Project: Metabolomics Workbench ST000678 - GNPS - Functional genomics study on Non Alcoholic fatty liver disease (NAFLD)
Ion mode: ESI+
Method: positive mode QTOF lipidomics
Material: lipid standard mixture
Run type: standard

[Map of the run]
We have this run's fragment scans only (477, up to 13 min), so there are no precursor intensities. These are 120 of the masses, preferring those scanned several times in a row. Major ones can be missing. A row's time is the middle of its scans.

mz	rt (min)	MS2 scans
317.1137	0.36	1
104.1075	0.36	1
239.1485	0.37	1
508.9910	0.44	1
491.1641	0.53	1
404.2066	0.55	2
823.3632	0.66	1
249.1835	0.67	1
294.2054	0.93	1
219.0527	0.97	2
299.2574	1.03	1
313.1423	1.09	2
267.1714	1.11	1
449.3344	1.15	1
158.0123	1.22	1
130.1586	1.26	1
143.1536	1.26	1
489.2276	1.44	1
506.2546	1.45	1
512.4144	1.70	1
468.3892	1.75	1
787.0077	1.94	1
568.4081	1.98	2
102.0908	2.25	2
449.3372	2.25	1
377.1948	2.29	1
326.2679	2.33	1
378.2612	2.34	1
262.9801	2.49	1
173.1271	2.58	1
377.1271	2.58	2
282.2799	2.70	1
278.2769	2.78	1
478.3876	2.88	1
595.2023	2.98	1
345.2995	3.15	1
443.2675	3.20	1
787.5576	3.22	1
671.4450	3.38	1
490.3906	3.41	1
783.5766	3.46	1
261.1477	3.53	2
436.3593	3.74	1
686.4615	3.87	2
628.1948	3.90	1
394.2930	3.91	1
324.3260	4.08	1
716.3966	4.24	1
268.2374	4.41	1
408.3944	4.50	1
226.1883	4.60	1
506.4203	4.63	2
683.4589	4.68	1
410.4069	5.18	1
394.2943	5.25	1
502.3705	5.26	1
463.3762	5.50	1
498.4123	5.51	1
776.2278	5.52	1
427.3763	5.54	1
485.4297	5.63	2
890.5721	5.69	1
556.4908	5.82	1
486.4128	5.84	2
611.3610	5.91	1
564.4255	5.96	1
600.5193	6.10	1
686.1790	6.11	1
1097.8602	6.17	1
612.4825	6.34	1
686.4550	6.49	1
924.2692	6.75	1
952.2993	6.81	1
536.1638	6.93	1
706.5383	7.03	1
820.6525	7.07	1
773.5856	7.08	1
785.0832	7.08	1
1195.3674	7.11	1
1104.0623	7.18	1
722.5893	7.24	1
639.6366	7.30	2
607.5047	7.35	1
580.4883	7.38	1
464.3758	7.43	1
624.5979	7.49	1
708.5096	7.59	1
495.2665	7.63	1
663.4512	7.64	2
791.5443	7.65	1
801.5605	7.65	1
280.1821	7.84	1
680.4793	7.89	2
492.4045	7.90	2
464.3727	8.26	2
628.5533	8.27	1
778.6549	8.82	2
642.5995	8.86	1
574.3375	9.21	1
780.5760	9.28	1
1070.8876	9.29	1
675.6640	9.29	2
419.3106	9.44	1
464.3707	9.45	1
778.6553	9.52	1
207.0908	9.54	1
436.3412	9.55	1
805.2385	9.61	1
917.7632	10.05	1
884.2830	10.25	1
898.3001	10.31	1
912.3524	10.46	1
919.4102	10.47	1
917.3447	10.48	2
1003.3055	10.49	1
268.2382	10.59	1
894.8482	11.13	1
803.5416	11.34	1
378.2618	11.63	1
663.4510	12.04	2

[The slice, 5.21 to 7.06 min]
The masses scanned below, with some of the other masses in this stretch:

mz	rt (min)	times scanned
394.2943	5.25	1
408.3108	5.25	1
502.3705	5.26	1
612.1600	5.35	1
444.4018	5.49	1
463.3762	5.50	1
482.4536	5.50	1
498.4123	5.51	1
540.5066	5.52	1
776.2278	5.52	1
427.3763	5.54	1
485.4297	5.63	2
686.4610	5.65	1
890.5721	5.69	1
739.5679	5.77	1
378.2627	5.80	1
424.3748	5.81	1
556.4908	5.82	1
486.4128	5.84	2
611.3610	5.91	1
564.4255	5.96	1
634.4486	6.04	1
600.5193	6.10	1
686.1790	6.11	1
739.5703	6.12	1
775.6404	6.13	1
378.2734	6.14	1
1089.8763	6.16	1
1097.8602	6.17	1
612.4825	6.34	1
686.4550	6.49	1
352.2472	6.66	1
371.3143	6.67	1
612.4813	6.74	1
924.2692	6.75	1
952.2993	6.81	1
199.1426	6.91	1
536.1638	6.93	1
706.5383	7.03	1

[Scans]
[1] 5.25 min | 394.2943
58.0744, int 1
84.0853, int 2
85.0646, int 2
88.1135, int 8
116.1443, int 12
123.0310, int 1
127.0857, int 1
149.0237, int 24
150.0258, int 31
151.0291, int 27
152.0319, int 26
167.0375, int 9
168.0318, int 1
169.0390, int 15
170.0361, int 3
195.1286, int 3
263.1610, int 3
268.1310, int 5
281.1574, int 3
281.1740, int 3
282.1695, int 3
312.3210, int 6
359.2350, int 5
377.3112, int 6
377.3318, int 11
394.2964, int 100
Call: By mass alone: 116.1443 C7H18N+, 88.1135 C5H14N+.

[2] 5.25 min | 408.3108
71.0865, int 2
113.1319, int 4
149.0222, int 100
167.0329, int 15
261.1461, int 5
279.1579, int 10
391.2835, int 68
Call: Likely formula C24H38O4 ([M+NH4]+, ion C24H42NO4+). Estimated probability 0.96.
Annotated peaks: 391.2835 C24H39O4+ (NH3 lost) | 279.1579 C16H23O4+ | 167.0329 C8H7O4+ | 149.0222 C8H5O3+

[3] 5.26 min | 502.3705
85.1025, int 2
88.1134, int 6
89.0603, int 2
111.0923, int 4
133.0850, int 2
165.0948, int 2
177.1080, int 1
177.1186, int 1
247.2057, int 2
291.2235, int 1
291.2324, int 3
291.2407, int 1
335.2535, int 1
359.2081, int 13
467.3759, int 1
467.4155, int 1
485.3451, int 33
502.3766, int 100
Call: Tentatively CCCCCCC(C)(C)c1ccc(OCCOCCOCCOCCOCCOCCO)cc1 or a related isomer (C27H48O7, [M+NH4]+). Estimated probability 0.52.
Ranked candidates for C27H48O7 [M+NH4]+: CCCCCCC(C)(C)c1ccc(OCCOCCOCCOCCOCCOCCO)cc1: 0.23 | CCCCCCCCCc1ccc(OCCOCCOCCOCCOCCOCCO)cc1: 0.19 | not listed: 0.58
Annotated peaks: 502.3766 C27H52NO7+ precursor | 485.3451 C27H49O7+ (NH3 lost) | 359.2081 C18H31O7+ | 247.2057 C17H27O+ | 85.1025 C6H13+

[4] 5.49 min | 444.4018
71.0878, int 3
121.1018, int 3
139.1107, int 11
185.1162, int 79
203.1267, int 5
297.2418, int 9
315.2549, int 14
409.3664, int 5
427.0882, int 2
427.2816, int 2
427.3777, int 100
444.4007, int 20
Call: Likely formula C26H50O4 ([M+NH4]+, ion C26H54NO4+). Estimated probability 1.00.
Annotated peaks: 444.4007 C26H54NO4+ precursor | 427.3777 C26H51O4+ (NH3 lost) | 409.3664 C26H49O3+ (H2O + NH3 lost) | 315.2549 C18H35O4+ | 203.1267 C10H19O4+ | 185.1162 C10H17O3+ | 139.1107 C9H15O+

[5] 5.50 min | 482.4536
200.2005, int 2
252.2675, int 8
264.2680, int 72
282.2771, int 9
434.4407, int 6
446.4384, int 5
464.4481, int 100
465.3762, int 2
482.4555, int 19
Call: Level 3: Cer 18:1;O2/12:0 | C30H59NO3 | [M+H]+. Double-bond positions are not determined.
Annotated peaks: 482.4555 C30H60NO3+ precursor | 464.4481 C30H58NO2+ (H2O lost) | 446.4384 C30H56NO+ (2 H2O lost) | 282.2771 C18H36NO+ | 264.2680 C18H34N+ | 252.2675 C17H34N+

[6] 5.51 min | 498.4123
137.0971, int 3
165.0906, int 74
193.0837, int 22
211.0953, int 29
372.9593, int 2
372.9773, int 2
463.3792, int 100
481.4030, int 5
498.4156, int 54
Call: Likely formula C29H52O5 ([M+NH4]+, ion C29H56NO5+). Estimated probability 0.98.
Annotated peaks: 498.4156 C29H56NO5+ precursor | 463.3792 C29H51O4+ (H2O + NH3 lost) | 211.0953 C11H15O4+ | 193.0837 C11H13O3+ | 165.0906 C10H13O2+

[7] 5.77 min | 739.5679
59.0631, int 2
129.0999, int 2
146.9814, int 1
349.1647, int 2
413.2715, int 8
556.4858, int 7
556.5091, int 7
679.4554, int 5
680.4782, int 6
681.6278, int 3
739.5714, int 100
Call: Best ion formula, uncertain: C40H81N2NaO6P+. This ion alone may not settle the call.

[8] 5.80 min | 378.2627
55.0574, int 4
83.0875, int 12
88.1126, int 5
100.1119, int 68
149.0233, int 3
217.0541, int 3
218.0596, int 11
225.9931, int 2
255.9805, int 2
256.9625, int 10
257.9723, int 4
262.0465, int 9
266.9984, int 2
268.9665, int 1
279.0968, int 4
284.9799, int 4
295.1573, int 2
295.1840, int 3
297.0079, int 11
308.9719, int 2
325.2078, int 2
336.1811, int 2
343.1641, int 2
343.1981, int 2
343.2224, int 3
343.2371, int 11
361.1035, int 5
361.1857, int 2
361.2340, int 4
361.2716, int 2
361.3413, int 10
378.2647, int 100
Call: By mass alone: 100.1119 C6H14N+, 88.1126 C5H14N+. Formula candidates: C22H36NO4+ 0.09.

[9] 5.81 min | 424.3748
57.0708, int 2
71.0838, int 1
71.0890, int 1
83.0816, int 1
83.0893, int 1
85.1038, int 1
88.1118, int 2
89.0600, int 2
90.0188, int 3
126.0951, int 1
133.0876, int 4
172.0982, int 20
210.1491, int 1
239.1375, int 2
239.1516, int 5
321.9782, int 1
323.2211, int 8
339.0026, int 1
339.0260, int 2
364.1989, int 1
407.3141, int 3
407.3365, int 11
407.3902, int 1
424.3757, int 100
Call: By mass alone: 89.0600 C4H9O2+, 88.1118 C5H14N+, 57.0708 C4H9+.

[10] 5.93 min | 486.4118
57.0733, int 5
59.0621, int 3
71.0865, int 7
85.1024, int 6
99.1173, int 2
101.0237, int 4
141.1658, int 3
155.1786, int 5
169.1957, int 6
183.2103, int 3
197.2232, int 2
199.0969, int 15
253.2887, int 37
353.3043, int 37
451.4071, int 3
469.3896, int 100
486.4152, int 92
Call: Likely formula C28H52O5 ([M+NH4]+, ion C28H56NO5+). Estimated probability 0.97.
Annotated peaks: 486.4152 C28H56NO5+ precursor | 469.3896 C28H53O5+ (NH3 lost) | 353.3043 C22H41O3+ | 253.2887 C18H37+ | 199.0969 C10H15O4+ | 169.1957 C12H25+ | 155.1786 C11H23+ | 101.0237 C4H5O3+ | 85.1024 C6H13+ | 71.0865 C5H11+

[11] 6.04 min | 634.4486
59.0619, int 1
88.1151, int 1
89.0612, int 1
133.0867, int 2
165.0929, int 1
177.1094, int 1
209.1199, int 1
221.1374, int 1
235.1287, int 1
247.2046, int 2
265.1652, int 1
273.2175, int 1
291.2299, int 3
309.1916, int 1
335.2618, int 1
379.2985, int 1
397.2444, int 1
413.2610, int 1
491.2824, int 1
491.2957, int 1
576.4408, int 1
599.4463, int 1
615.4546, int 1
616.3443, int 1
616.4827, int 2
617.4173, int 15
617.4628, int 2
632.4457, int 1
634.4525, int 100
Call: Ion formula C33H64NO10+; adduct and structure open.

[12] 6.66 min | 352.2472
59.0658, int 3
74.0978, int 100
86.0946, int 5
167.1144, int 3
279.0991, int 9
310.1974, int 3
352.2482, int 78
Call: Ion formula C20H34NO4+; adduct and structure open. Estimated probability 0.97.
Annotated peaks: 352.2482 C20H34NO4+ precursor | 86.0946 C5H12N+ | 74.0978 C4H12N+

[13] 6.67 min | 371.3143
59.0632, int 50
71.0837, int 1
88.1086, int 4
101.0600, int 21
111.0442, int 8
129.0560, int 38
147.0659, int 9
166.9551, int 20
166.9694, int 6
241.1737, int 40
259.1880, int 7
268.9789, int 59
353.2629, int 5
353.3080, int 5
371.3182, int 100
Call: Likely formula C22H42O4 ([M+H]+, ion C22H43O4+).

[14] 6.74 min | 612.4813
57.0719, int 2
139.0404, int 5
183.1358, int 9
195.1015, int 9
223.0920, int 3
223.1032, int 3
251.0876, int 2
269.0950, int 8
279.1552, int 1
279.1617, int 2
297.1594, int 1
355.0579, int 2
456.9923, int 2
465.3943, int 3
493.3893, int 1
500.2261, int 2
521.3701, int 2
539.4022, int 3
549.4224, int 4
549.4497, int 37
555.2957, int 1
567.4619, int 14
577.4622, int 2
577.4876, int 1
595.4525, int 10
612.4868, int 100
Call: Losses from the precursor: NH3 to 595.4525, CH3NO to 567.4619.

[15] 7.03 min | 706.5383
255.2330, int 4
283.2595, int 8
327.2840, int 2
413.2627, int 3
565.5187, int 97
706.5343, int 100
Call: Level 3: PE 33:0 | C38H76NO8P | [M+H]+.
Annotated peaks: 706.5343 C38H77NO8P+ precursor | 565.5187 C36H69O4+ | 255.2330 C16H31O2+

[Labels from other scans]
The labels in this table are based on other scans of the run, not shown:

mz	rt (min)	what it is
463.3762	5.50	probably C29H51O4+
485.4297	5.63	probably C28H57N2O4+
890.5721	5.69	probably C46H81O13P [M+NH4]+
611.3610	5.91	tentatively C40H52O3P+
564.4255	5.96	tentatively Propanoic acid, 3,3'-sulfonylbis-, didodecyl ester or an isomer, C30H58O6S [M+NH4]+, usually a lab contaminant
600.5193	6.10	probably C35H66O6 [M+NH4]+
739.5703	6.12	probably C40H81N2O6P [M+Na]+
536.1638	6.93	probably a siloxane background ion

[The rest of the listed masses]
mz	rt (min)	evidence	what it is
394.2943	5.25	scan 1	no label
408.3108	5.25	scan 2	probably C24H38O4 [M+NH4]+
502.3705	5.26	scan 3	tentatively CCCCCCC(C)(C)c1ccc(OCCOCCOCCOCCOCCOCCO)cc1 or an isomer, C27H48O7 [M+NH4]+, usually a lab contaminant
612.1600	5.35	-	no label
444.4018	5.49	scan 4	probably C26H50O4 [M+NH4]+
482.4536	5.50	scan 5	Cer 18:1;O2/12:0, C30H59NO3 [M+H]+
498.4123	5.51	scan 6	probably C29H52O5 [M+NH4]+
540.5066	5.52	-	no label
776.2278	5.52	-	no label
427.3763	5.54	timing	probably [M+H]+ of the molecule that gives 444.4018 (C26H50O4)
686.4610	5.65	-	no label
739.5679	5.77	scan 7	tentatively C40H81N2NaO6P+
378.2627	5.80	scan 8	no label
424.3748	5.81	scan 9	no label
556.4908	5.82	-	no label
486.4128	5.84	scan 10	probably C28H52O5 [M+NH4]+
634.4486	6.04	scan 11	probably C33H64NO10+
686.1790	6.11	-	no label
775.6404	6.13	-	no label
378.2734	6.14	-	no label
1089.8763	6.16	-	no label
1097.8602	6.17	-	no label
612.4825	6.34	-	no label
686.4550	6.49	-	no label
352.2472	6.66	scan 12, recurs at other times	C20H34NO4+ (perhaps background, or a peak's tail)
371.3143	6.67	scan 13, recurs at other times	probably C22H42O4 [M+H]+ (perhaps background, or a peak's tail)
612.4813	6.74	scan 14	no label
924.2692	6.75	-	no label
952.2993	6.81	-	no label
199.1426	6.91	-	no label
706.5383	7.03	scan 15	PE 33:0, C38H76NO8P [M+H]+

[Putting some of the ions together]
- At 5.49 min, 2 masses probably come from one molecule, C26H50O4: 444.4018 [M+NH4]+ and 427.3763 [M+H]+.